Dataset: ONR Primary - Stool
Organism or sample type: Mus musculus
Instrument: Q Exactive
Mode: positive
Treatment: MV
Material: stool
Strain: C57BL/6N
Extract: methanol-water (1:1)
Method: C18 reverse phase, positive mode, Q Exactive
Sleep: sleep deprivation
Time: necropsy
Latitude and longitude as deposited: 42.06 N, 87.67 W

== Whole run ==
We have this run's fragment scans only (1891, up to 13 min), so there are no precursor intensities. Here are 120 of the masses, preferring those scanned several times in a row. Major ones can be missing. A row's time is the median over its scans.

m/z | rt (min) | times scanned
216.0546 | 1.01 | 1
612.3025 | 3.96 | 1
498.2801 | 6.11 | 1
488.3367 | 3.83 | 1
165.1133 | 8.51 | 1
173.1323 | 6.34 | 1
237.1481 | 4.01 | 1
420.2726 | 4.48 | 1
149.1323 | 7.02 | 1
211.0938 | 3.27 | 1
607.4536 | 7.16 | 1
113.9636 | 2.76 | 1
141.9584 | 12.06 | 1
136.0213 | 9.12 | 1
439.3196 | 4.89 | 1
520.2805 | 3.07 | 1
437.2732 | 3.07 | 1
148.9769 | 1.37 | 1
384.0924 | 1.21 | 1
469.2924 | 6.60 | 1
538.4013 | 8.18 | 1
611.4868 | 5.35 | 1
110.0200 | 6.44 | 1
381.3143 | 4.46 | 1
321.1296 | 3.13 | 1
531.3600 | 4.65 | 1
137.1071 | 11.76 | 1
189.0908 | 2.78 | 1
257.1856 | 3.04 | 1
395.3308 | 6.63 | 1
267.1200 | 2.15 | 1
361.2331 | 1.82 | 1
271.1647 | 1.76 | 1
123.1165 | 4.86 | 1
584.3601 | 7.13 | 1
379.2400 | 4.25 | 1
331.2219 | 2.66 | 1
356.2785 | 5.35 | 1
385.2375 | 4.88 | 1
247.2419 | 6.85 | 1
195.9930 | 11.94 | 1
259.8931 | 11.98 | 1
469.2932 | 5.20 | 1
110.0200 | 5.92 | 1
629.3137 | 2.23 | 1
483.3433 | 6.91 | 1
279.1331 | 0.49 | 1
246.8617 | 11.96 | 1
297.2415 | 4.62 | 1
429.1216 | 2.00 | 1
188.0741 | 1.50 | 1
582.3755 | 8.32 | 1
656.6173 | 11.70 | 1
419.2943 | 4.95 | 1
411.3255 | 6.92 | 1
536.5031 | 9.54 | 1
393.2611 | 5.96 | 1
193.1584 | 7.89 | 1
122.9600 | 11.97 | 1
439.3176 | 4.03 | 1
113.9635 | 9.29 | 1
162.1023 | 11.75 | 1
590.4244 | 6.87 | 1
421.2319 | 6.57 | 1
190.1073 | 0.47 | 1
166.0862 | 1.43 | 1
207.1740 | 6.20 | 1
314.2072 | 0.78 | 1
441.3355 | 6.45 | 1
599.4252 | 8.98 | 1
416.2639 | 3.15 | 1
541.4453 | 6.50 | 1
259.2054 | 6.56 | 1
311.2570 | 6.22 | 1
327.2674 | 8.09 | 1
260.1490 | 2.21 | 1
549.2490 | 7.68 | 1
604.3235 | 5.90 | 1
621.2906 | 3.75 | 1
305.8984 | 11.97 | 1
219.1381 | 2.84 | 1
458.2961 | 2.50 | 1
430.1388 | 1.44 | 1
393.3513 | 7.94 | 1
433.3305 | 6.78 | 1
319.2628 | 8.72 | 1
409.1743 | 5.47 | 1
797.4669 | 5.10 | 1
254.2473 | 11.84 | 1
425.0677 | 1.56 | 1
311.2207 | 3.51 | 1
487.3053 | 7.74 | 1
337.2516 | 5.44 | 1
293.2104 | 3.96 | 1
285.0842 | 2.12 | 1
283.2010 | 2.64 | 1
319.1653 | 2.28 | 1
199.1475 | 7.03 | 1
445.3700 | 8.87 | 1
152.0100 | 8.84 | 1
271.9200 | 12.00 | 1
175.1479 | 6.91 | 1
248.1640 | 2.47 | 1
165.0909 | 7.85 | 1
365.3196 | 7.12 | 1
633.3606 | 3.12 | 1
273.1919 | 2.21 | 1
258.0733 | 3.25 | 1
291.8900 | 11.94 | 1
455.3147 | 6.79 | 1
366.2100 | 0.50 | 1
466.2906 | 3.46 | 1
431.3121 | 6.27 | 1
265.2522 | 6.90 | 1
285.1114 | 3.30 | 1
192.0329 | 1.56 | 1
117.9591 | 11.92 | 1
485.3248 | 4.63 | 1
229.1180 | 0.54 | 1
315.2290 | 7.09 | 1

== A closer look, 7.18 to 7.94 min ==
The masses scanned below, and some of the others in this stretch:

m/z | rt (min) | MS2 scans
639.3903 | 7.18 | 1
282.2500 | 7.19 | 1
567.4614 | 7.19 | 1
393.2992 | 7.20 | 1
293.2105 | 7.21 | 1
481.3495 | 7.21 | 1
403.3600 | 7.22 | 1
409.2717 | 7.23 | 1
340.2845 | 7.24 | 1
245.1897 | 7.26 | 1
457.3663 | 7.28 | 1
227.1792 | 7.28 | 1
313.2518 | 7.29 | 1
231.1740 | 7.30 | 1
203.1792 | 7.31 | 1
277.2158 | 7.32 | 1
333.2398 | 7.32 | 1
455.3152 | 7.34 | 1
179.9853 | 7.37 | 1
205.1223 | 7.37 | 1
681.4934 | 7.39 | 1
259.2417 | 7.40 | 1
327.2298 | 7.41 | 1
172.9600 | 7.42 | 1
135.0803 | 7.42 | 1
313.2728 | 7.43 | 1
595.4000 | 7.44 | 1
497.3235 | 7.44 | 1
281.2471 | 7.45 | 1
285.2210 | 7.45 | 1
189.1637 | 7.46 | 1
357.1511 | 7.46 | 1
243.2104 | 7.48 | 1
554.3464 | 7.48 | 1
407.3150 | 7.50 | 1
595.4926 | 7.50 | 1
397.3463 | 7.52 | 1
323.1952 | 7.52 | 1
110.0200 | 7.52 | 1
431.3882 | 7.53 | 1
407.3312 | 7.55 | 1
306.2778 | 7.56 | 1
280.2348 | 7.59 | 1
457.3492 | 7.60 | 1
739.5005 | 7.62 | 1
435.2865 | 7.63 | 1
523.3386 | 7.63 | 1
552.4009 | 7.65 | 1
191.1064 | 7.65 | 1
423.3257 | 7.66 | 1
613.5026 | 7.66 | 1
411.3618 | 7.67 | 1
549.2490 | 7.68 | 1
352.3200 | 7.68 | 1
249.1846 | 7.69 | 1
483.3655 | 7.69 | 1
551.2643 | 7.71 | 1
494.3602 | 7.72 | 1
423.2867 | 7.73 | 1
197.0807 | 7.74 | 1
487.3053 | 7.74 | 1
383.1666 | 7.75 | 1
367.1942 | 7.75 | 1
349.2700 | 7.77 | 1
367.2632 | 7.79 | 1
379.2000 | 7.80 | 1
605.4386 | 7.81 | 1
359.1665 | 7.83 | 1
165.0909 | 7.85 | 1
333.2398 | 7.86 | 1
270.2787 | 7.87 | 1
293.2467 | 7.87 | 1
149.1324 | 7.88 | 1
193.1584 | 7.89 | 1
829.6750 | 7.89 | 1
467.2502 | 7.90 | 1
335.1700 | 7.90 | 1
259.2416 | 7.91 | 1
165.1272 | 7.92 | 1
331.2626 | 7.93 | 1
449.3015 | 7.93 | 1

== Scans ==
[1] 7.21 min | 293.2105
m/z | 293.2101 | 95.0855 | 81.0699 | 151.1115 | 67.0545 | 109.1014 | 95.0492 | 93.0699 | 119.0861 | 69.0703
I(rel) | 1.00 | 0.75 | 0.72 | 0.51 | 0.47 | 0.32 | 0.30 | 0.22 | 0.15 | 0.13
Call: The ion is C18H29O3+. Confidence 1.00.
Fragment ions:
  m/z 293.2101 precursor
  m/z 151.1115 C10H15O+ loss of C8H14O2
  m/z 119.0861 C9H11+ loss of C9H18O3
  m/z 109.1014 C8H13+ loss of C10H16O3
  m/z 95.0855 C7H11+ loss of C11H18O3
  m/z 95.0492 C6H7O+ loss of C12H22O2
  m/z 93.0699 C7H9+
  m/z 81.0699 C6H9+
  m/z 69.0703 C5H9+
  m/z 67.0545 C5H7+

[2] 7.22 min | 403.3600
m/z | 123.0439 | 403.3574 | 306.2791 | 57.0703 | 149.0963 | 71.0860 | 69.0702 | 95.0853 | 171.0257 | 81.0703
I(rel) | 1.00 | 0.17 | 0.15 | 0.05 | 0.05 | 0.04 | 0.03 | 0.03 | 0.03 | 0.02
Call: Small ions: 123.0439 C7H7O2+. Candidate ion formulas, none certain: C24H51O2S+ 0.08. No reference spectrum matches.

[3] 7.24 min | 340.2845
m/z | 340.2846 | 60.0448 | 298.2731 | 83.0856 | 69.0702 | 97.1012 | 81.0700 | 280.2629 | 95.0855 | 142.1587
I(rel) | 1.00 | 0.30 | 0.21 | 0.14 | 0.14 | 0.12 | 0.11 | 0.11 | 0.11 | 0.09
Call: Likely formula C20H37NO3 ([M+H]+, ion C20H38NO3+). Confidence 0.80.
Fragment ions:
  m/z 340.2846 precursor
  m/z 298.2731 C18H36NO2+ loss of C2H2O
  m/z 280.2629 C18H34NO+ loss of C2H4O2
  m/z 142.1587 C9H20N+ loss of C11H18O3
  m/z 97.1012 C7H13+
  m/z 95.0855 C7H11+
  m/z 83.0856 C6H11+
  m/z 81.0700 C6H9+
  m/z 69.0702 C5H9+
  m/z 60.0448 C2H6NO+

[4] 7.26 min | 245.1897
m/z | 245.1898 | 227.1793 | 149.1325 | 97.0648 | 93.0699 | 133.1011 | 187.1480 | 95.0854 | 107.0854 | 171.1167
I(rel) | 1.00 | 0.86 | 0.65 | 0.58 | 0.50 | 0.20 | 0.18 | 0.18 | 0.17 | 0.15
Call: The ion is C17H25O+. Confidence 1.00.
Fragment ions:
  m/z 245.1898 precursor
  m/z 227.1793 C17H23+ loss of H2O
  m/z 187.1480 C14H19+ loss of C3H6O
  m/z 171.1167 C13H15+ loss of C4H10O
  m/z 149.1325 C11H17+ loss of C6H8O
  m/z 133.1011 C10H13+ loss of C7H12O
  m/z 107.0854 C8H11+ loss of C9H14O
  m/z 97.0648 C6H9O+ loss of C11H16
  m/z 95.0854 C7H11+ loss of C10H14O
  m/z 93.0699 C7H9+ loss of C10H16O

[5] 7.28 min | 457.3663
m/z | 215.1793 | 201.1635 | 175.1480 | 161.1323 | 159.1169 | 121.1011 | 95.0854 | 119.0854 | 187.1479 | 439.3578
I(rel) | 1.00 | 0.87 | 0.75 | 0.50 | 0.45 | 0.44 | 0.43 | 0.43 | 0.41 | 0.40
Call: Likely formula C30H48O3 ([M+H]+, ion C30H49O3+). Confidence 0.75. Likely class: Prenol lipids.
Fragment ions:
  m/z 439.3578 C30H47O2+ loss of H2O
  m/z 215.1793 C16H23+
  m/z 201.1635 C15H21+
  m/z 187.1479 C14H19+
  m/z 175.1480 C13H19+
  m/z 161.1323 C12H17+
  m/z 159.1169 C12H15+
  m/z 121.1011 C9H13+
  m/z 119.0854 C9H11+
  m/z 95.0854 C7H11+

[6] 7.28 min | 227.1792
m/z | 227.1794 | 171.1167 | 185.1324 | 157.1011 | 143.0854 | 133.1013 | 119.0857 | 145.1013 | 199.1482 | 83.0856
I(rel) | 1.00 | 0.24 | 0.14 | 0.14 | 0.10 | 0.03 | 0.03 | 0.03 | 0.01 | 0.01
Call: The ion is C17H23+. Confidence 1.00.
Fragment ions:
  m/z 227.1794 precursor
  m/z 199.1482 C15H19+ loss of C2H4
  m/z 185.1324 C14H17+ loss of C3H6
  m/z 171.1167 C13H15+ loss of C4H8
  m/z 157.1011 C12H13+ loss of C5H10
  m/z 145.1013 C11H13+ loss of C6H10
  m/z 143.0854 C11H11+ loss of C6H12
  m/z 133.1013 C10H13+ loss of C7H10
  m/z 119.0857 C9H11+ loss of C8H12
  m/z 83.0856 C6H11+ loss of C11H12

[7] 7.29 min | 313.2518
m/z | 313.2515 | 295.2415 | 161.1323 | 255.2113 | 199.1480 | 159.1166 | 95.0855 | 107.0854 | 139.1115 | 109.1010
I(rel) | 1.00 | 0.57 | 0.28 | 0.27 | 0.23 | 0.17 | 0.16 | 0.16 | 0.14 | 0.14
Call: The ion is C22H33O+. Confidence 0.98.
Candidates, with the chance of each:
  CC(C=O)C1CCC2C3=CC=C4CCCCC4(C)C3CCC21C as [M+H]+, p=0.11
  CC(C=O)C1CCC2C3CC=C4CC(O)CCC4(C)C3CCC12C as [M+H-H2O]+, p=0.08
  CC(=O)C1CCC2C3=CC=C4CC(C)CCC4(C)C3CCC12C as [M+H]+, p=0.04
  CC(=O)C1C(C)CC2C3CCC4CC=CCC4(C)C3=CCC21C as [M+H]+, p=0.04
  other, p=0.73
Fragment ions:
  m/z 313.2515 precursor
  m/z 295.2415 C22H31+ loss of H2O
  m/z 255.2113 C19H27+ loss of C3H6O
  m/z 199.1480 C15H19+ loss of C7H14O
  m/z 161.1323 C12H17+ loss of C10H16O
  m/z 159.1166 C12H15+ loss of C10H18O
  m/z 139.1115 C9H15O+ loss of C13H18
  m/z 109.1010 C8H13+
  m/z 107.0854 C8H11+
  m/z 95.0855 C7H11+

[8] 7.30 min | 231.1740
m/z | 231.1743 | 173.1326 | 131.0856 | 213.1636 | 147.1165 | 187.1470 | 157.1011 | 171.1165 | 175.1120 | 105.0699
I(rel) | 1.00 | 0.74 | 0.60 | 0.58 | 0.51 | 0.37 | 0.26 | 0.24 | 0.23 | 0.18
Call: The ion is C16H23O+. Confidence 1.00.
Fragment ions:
  m/z 231.1743 precursor
  m/z 213.1636 C16H21+ loss of H2O
  m/z 187.1470 C14H19+ loss of C2H4O
  m/z 175.1120 C12H15O+ loss of C4H8
  m/z 173.1326 C13H17+ loss of C3H6O
  m/z 171.1165 C13H15+ loss of C3H8O
  m/z 157.1011 C12H13+ loss of C4H10O
  m/z 147.1165 C11H15+ loss of C5H8O
  m/z 131.0856 C10H11+ loss of C6H12O
  m/z 105.0699 C8H9+ loss of C8H14O

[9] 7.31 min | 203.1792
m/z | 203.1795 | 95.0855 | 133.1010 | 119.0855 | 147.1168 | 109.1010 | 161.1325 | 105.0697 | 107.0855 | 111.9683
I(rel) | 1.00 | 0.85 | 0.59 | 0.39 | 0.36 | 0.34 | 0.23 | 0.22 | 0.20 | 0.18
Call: The ion is C15H23+. Confidence 1.00.
Fragment ions:
  m/z 203.1795 precursor
  m/z 161.1325 C12H17+ loss of C3H6
  m/z 147.1168 C11H15+ loss of C4H8
  m/z 133.1010 C10H13+ loss of C5H10
  m/z 119.0855 C9H11+ loss of C6H12
  m/z 109.1010 C8H13+ loss of C7H10
  m/z 107.0855 C8H11+ loss of C7H12
  m/z 105.0697 C8H9+ loss of C7H14
  m/z 95.0855 C7H11+ loss of C8H12

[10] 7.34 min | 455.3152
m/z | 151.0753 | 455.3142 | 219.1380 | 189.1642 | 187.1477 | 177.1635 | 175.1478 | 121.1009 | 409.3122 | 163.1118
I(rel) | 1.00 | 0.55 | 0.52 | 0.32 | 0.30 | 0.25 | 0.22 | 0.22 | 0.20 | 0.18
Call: The ion is C29H43O4+. Confidence 0.99.
Fragment ions:
  m/z 455.3142 precursor
  m/z 219.1380 C14H19O2+
  m/z 189.1642 C14H21+
  m/z 187.1477 C14H19+
  m/z 177.1635 C13H21+
  m/z 175.1478 C13H19+
  m/z 163.1118 C11H15O+
  m/z 151.0753 C9H11O2+
  m/z 121.1009 C9H13+

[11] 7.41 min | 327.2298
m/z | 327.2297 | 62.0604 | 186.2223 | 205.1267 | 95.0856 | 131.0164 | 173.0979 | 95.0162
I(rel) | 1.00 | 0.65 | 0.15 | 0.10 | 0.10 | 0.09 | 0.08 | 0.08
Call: Small ions: 95.0856 C7H11+, 62.0604 C2H8NO+. No formula scored well. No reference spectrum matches.

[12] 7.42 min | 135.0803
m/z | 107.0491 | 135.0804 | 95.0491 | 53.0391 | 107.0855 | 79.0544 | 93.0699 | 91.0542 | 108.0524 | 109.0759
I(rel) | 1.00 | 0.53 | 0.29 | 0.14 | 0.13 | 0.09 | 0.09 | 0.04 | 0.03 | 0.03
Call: The ion is C9H11O+. Confidence 1.00.
Fragment ions:
  m/z 135.0804 precursor
  m/z 107.0855 C8H11+ loss of CO
  m/z 107.0491 C7H7O+ loss of C2H4
  m/z 95.0491 C6H7O+ loss of C3H4
  m/z 93.0699 C7H9+ loss of C2H2O
  m/z 79.0544 C6H7+ loss of C3H4O
  m/z 53.0391 C4H5+ loss of C5H6O

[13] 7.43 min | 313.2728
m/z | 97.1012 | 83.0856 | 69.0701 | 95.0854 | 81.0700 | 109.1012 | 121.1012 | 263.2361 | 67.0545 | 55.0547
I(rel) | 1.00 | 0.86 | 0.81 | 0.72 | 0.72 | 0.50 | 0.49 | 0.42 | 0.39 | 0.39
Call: The ion is C19H37O3+. Confidence 1.00. Likely class: Fatty Acyls.
Fragment ions:
  m/z 263.2361 C18H31O+
  m/z 121.1012 C9H13+
  m/z 109.1012 C8H13+
  m/z 97.1012 C7H13+
  m/z 95.0854 C7H11+
  m/z 83.0856 C6H11+
  m/z 81.0700 C6H9+
  m/z 69.0701 C5H9+
  m/z 67.0545 C5H7+
  m/z 55.0547 C4H7+

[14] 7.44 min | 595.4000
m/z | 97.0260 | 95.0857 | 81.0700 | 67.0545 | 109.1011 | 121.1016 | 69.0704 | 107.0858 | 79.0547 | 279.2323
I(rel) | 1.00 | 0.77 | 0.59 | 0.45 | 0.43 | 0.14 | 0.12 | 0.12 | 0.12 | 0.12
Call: Small ions: 121.1016 C9H13+, 109.1011 C8H13+, 107.0858 C8H11+, 95.0857 C7H11+, 81.0700 C6H9+, 79.0547 C6H7+, 69.0704 C5H9+, 67.0545 C5H7+. No formula scored well. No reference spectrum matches.

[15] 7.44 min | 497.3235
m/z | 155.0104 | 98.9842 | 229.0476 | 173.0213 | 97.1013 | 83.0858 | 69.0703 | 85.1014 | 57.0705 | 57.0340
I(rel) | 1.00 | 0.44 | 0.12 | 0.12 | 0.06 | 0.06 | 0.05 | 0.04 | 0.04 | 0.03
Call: Lipid LPG O-18:1 (C24H49O8P, [M+H]+); chains and positions are not fixed. Confidence 0.95.
Fragment ions:
  m/z 229.0476 C6H14O7P+
  m/z 173.0213 C3H10O6P+
  m/z 155.0104 C3H8O5P+
  m/z 98.9842 H4O4P+
  m/z 97.1013 C7H13+
  m/z 85.1014 C6H13+
  m/z 83.0858 C6H11+
  m/z 69.0703 C5H9+
  m/z 57.0705 C4H9+

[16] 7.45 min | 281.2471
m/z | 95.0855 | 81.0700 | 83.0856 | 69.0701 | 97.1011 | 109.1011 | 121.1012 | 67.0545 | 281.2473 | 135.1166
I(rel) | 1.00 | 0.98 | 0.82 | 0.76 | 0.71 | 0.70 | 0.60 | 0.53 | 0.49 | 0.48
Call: The ion is C18H33O2+. Confidence 1.00. Likely class: Fatty Acyls.
Fragment ions:
  m/z 281.2473 precursor
  m/z 135.1166 C10H15+ loss of C8H18O2
  m/z 121.1012 C9H13+ loss of C9H20O2
  m/z 109.1011 C8H13+ loss of C10H20O2
  m/z 97.1011 C7H13+ loss of C11H20O2
  m/z 95.0855 C7H11+ loss of C11H22O2
  m/z 83.0856 C6H11+ loss of C12H22O2
  m/z 81.0700 C6H9+
  m/z 69.0701 C5H9+
  m/z 67.0545 C5H7+

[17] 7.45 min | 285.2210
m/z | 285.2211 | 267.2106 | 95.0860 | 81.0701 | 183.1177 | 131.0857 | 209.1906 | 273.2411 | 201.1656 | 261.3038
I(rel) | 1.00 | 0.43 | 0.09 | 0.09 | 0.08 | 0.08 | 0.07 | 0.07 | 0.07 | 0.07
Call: The ion is C20H29O+. Confidence 0.98.
Fragment ions:
  m/z 285.2211 precursor
  m/z 267.2106 C20H27+ loss of H2O
  m/z 209.1906 C14H25O+ loss of C6H4
  m/z 131.0857 C10H11+ loss of C10H18O
  m/z 95.0860 C7H11+ loss of C13H18O
  m/z 81.0701 C6H9+

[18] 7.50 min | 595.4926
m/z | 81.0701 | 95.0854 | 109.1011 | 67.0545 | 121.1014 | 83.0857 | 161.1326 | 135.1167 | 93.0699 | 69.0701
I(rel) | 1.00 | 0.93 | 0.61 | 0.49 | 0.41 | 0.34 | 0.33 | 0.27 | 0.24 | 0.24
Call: Tentative composition C36H67O6+.
Fragment ions:
  m/z 161.1326 C12H17+
  m/z 135.1167 C10H15+
  m/z 121.1014 C9H13+
  m/z 109.1011 C8H13+
  m/z 95.0854 C7H11+
  m/z 93.0699 C7H9+
  m/z 83.0857 C6H11+
  m/z 81.0701 C6H9+
  m/z 69.0701 C5H9+
  m/z 67.0545 C5H7+

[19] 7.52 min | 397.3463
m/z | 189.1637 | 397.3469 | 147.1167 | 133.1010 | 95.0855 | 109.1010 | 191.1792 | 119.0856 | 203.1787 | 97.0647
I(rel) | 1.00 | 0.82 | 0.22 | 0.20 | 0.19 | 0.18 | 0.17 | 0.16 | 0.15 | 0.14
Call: The ion is C28H45O+. Confidence 0.97.
Fragment ions:
  m/z 397.3469 precursor
  m/z 203.1787 C15H23+ loss of C13H22O
  m/z 191.1792 C14H23+
  m/z 189.1637 C14H21+
  m/z 147.1167 C11H15+
  m/z 133.1010 C10H13+
  m/z 119.0856 C9H11+
  m/z 109.1010 C8H13+
  m/z 97.0647 C6H9O+
  m/z 95.0855 C7H11+

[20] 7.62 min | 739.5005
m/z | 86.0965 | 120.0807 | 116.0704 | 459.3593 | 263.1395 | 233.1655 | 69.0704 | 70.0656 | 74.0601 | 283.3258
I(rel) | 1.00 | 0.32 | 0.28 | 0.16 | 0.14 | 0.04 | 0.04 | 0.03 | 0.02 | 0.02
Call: Likely formula C42H66N4O7 ([M+H]+, ion C42H67N4O7+). Confidence 0.92. Likely class: Carboxylic acids and derivatives.
Candidates for C42H66N4O7 [M+H]+, with the chance of each:
  CCCCCC=CCC=CCCCCCCCC(=O)NC(C(=O)NC(C(=O)NC(Cc1ccccc1)C(=O)N1CCCC1C(=O)O)C(C)CC)C(C)O (in silico), p=0.18
  other, p=0.82
Fragment ions:
  m/z 459.3593 C28H47N2O3+
  m/z 263.1395 C14H19N2O3+
  m/z 233.1655 C14H21N2O+
  m/z 120.0807 C8H10N+
  m/z 116.0704 C5H10NO2+
  m/z 86.0965 C5H12N+

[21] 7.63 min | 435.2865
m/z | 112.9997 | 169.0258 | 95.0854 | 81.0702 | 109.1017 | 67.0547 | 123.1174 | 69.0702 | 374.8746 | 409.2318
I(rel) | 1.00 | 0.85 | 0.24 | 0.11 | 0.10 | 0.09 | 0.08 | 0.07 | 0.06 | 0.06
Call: Likely formula C22H43O6P ([M+H]+, ion C22H44O6P+). Confidence 0.97.
Candidates for C22H43O6P [M+H]+, with the chance of each:
  CCCCCCCCC=CCCCCCCC=COCC(O)COP(=O)(O)OC (in silico), p=0.15
  other, p=0.85
Fragment ions:
  m/z 169.0258 C4H10O5P+
  m/z 123.1174 C9H15+
  m/z 112.9997 CH6O4P+
  m/z 109.1017 C8H13+
  m/z 95.0854 C7H11+
  m/z 81.0702 C6H9+
  m/z 69.0702 C5H9+
  m/z 67.0547 C5H7+

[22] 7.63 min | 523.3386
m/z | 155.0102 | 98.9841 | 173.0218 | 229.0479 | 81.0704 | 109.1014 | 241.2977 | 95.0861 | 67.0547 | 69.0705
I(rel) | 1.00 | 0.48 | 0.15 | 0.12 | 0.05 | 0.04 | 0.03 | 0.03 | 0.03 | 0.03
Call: Likely formula C26H51O8P ([M+H]+, ion C26H52O8P+). Confidence 0.74. Likely class: Glycerophospholipids.
Fragment ions:
  m/z 229.0479 C6H14O7P+
  m/z 173.0218 C3H10O6P+
  m/z 155.0102 C3H8O5P+
  m/z 98.9841 H4O4P+
  m/z 81.0704 C6H9+

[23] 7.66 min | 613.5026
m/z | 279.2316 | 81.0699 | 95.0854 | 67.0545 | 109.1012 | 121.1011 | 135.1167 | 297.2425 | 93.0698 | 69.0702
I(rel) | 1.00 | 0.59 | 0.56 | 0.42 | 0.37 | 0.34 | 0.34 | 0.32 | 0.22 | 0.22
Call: Tentative composition C36H69O7+. Confidence 0.69.
Fragment ions:
  m/z 297.2425 C18H33O3+
  m/z 279.2316 C18H31O2+
  m/z 135.1167 C10H15+
  m/z 121.1011 C9H13+
  m/z 109.1012 C8H13+
  m/z 95.0854 C7H11+
  m/z 93.0698 C7H9+
  m/z 81.0699 C6H9+
  m/z 69.0702 C5H9+
  m/z 67.0545 C5H7+

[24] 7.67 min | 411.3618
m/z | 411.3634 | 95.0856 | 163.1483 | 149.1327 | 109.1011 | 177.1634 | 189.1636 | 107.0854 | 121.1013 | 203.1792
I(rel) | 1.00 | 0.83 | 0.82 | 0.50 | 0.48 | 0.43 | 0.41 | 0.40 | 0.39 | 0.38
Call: The ion is C29H47O+. Confidence 1.00. Likely class: Prenol lipids.
Fragment ions:
  m/z 411.3634 precursor
  m/z 203.1792 C15H23+
  m/z 189.1636 C14H21+
  m/z 177.1634 C13H21+
  m/z 163.1483 C12H19+
  m/z 149.1327 C11H17+
  m/z 121.1013 C9H13+
  m/z 109.1011 C8H13+
  m/z 107.0854 C8H11+
  m/z 95.0856 C7H11+

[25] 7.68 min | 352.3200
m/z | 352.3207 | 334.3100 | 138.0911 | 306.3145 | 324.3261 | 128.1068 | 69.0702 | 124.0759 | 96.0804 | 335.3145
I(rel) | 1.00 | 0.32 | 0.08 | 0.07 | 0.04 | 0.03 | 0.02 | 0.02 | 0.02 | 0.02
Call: Likely formula C22H41NO2 ([M+H]+, ion C22H42NO2+). Confidence 0.71.
Fragment ions:
  m/z 352.3207 precursor
  m/z 334.3100 C22H40NO+ loss of H2O
  m/z 324.3261 C21H42NO+ loss of CO
  m/z 306.3145 C21H40N+ loss of CH2O2
  m/z 138.0911 C8H12NO+
  m/z 128.1068 C7H14NO+
  m/z 124.0759 C7H10NO+
  m/z 96.0804 C6H10N+
  m/z 69.0702 C5H9+

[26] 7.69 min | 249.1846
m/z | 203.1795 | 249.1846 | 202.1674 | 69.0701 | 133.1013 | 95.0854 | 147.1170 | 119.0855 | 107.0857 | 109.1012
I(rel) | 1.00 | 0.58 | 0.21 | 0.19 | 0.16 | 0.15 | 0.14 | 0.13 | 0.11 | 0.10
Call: Likely formula C16H24O2 ([M+H]+, ion C16H25O2+). Confidence 0.91.
Fragment ions:
  m/z 249.1846 precursor
  m/z 203.1795 C15H23+ loss of CH2O2
  m/z 147.1170 C11H15+ loss of C5H10O2
  m/z 133.1013 C10H13+ loss of C6H12O2
  m/z 119.0855 C9H11+ loss of C7H14O2
  m/z 109.1012 C8H13+ loss of C8H12O2
  m/z 107.0857 C8H11+ loss of C8H14O2
  m/z 95.0854 C7H11+ loss of C9H14O2
  m/z 69.0701 C5H9+ loss of C11H16O2

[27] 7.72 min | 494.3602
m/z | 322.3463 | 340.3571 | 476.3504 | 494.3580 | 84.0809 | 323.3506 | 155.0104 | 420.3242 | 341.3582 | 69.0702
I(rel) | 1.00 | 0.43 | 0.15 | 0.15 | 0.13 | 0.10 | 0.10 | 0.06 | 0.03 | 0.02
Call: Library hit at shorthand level: LPE O-20:1 | C25H52NO6P | [M+H]+.
Fragment ions:
  m/z 494.3580 precursor
  m/z 476.3504 C25H51NO5P+ loss of H2O
  m/z 420.3242 C22H47NO4P+ loss of C3H6O2
  m/z 340.3571 C22H46NO+ loss of C3H7O5P
  m/z 322.3463 C22H44N+ loss of C3H9O6P
  m/z 155.0104 C3H8O5P+

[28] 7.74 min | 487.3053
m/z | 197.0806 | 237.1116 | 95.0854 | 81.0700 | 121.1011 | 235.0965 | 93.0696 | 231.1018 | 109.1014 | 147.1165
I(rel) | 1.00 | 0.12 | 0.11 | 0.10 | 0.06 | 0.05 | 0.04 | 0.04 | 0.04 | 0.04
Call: The ion is C29H43O6+. Confidence 1.00. Likely class: Prenol lipids.
Fragment ions:
  m/z 237.1116 C13H17O4+
  m/z 235.0965 C13H15O4+
  m/z 231.1018 C14H15O3+
  m/z 197.0806 C10H13O4+
  m/z 121.1011 C9H13+
  m/z 95.0854 C7H11+
  m/z 93.0696 C7H9+
  m/z 81.0700 C6H9+

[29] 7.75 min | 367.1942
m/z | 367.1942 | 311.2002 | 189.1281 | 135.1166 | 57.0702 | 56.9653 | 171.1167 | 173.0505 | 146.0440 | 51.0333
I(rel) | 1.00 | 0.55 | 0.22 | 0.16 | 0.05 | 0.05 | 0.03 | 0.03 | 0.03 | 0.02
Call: Small ions: 171.1167 C13H15+, 135.1166 C10H15+, 57.0702 C4H9+. No formula scored well. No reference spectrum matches.

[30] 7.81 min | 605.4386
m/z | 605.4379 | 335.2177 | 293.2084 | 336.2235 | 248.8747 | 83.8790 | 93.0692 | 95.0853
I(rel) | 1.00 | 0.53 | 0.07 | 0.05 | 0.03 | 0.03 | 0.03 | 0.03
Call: Small ions: 95.0853 C7H11+, 93.0692 C7H9+. No formula scored well. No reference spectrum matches.

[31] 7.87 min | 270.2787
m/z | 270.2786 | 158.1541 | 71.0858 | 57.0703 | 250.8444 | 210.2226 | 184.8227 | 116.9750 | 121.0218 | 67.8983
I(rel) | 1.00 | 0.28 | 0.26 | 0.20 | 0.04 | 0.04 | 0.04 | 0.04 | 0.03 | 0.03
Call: Likely formula C17H35NO ([M+H]+, ion C17H36NO+). Confidence 0.95.
Candidates for C17H35NO [M+H]+, with the chance of each:
  N,N-bis(2-ethylhexyl)formamide, CCCCC(CC)CN(C=O)CC(CC)CCCC, p=0.28
  N,N-dioctylformamide, CCCCCCCCN(C=O)CCCCCCCC, p=0.06
  N-octylnonanamide, CCCCCCCCNC(=O)CCCCCCCC, p=0.04
  other, p=0.62
Fragment ions:
  m/z 270.2786 precursor
  m/z 158.1541 C9H20NO+ loss of C8H16
  m/z 71.0858 C5H11+ loss of C12H25NO
  m/z 57.0703 C4H9+

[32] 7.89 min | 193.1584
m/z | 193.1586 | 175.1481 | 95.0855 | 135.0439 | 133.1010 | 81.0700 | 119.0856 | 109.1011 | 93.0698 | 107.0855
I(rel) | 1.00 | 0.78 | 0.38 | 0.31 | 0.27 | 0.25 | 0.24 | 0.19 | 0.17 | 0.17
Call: The ion is C13H21O+. Confidence 1.00.
Fragment ions:
  m/z 193.1586 precursor
  m/z 175.1481 C13H19+ loss of H2O
  m/z 133.1010 C10H13+ loss of C3H8O
  m/z 119.0856 C9H11+ loss of C4H10O
  m/z 109.1011 C8H13+ loss of C5H8O
  m/z 107.0855 C8H11+ loss of C5H10O
  m/z 95.0855 C7H11+ loss of C6H10O
  m/z 93.0698 C7H9+ loss of C6H12O
  m/z 81.0700 C6H9+ loss of C7H12O

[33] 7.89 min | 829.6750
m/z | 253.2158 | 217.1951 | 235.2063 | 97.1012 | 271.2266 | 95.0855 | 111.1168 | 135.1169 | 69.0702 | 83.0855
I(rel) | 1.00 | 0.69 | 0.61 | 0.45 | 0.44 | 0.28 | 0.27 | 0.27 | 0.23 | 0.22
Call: Small ions: 135.1169 C10H15+, 111.1168 C8H15+, 97.1012 C7H13+, 95.0855 C7H11+, 83.0855 C6H11+, 69.0702 C5H9+. No formula scored well. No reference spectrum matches.

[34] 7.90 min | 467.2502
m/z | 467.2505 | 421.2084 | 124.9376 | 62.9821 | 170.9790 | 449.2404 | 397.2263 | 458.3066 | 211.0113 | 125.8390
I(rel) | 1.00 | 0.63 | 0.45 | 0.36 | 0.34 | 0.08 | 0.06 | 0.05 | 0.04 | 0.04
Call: Precursor loses H2O to 449.2404, C2H6O to 421.2084. No formula scored well. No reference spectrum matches.

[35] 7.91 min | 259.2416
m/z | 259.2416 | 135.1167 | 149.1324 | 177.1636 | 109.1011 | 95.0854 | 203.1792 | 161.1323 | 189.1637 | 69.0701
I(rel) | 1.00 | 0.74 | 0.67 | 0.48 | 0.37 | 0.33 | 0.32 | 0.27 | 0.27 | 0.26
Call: The ion is C19H31+. Confidence 1.00.
Fragment ions:
  m/z 259.2416 precursor
  m/z 203.1792 C15H23+ loss of C4H8
  m/z 189.1637 C14H21+ loss of C5H10
  m/z 177.1636 C13H21+ loss of C6H10
  m/z 161.1323 C12H17+ loss of C7H14
  m/z 149.1324 C11H17+ loss of C8H14
  m/z 135.1167 C10H15+ loss of C9H16
  m/z 109.1011 C8H13+ loss of C11H18
  m/z 95.0854 C7H11+ loss of C12H20
  m/z 69.0701 C5H9+ loss of C14H22

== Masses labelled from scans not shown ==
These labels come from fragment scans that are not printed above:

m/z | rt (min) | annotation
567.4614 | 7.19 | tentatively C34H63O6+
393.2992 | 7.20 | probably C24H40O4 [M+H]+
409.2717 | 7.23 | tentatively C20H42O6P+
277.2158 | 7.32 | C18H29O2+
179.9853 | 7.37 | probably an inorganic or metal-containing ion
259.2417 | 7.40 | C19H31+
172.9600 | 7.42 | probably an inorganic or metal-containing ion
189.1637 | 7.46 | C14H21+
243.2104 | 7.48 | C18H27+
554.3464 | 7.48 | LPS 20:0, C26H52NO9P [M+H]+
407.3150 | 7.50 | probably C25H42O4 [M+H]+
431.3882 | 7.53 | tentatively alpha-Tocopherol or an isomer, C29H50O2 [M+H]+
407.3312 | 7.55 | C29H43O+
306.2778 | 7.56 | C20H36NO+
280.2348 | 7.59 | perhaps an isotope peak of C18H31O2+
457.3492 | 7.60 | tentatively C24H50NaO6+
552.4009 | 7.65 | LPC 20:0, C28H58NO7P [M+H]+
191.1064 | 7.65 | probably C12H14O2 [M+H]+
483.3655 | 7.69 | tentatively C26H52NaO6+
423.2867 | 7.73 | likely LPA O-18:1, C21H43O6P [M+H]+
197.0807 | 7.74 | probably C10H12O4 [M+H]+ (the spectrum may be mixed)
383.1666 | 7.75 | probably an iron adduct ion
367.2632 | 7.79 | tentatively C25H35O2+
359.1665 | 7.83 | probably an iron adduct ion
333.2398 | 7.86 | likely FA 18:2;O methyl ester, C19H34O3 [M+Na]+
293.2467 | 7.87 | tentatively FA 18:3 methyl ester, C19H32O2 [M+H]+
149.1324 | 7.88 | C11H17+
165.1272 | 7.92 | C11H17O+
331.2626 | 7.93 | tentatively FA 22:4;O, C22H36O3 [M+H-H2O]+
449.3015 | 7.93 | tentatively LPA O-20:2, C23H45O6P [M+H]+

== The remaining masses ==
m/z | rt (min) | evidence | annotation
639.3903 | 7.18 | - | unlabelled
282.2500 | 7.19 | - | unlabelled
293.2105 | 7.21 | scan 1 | C18H29O3+
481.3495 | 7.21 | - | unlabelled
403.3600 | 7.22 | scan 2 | unlabelled
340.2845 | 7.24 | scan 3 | probably C20H37NO3 [M+H]+
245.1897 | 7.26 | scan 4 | C17H25O+
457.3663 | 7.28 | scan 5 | probably C30H48O3 [M+H]+
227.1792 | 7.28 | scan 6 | C17H23+
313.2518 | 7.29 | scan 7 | C22H33O+
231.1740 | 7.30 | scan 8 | C16H23O+
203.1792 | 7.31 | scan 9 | C15H23+
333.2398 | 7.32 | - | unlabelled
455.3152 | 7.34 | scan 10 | C29H43O4+
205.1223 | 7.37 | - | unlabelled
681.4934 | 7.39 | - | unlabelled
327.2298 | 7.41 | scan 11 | unlabelled
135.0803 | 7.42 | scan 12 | C9H11O+
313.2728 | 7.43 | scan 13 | C19H37O3+
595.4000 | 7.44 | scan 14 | unlabelled
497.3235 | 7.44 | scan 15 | LPG O-18:1, C24H49O8P [M+H]+
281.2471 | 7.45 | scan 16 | C18H33O2+
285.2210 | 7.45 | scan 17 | C20H29O+
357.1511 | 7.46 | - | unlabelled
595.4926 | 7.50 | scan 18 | tentatively C36H67O6+
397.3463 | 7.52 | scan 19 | C28H45O+
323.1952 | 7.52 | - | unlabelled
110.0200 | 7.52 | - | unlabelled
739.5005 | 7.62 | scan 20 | probably C42H66N4O7 [M+H]+
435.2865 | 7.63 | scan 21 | probably C22H43O6P [M+H]+
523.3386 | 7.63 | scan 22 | probably C26H51O8P [M+H]+
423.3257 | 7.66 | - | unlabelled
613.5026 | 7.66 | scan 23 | tentatively C36H69O7+
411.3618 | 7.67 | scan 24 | C29H47O+
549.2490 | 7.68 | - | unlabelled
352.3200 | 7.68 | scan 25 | probably C22H41NO2 [M+H]+
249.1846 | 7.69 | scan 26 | probably C16H24O2 [M+H]+
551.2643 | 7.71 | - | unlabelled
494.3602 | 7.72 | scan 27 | putatively LPE O-20:1, C25H52NO6P [M+H]+
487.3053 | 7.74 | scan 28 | C29H43O6+
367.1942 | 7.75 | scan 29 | unlabelled
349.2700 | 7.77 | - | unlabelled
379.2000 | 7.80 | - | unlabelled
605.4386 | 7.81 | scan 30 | unlabelled
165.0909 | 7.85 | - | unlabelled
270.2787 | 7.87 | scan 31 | probably C17H35NO [M+H]+
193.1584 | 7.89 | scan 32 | C13H21O+
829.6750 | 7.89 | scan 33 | unlabelled
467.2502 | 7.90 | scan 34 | unlabelled
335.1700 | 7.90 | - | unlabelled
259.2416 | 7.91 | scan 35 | C19H31+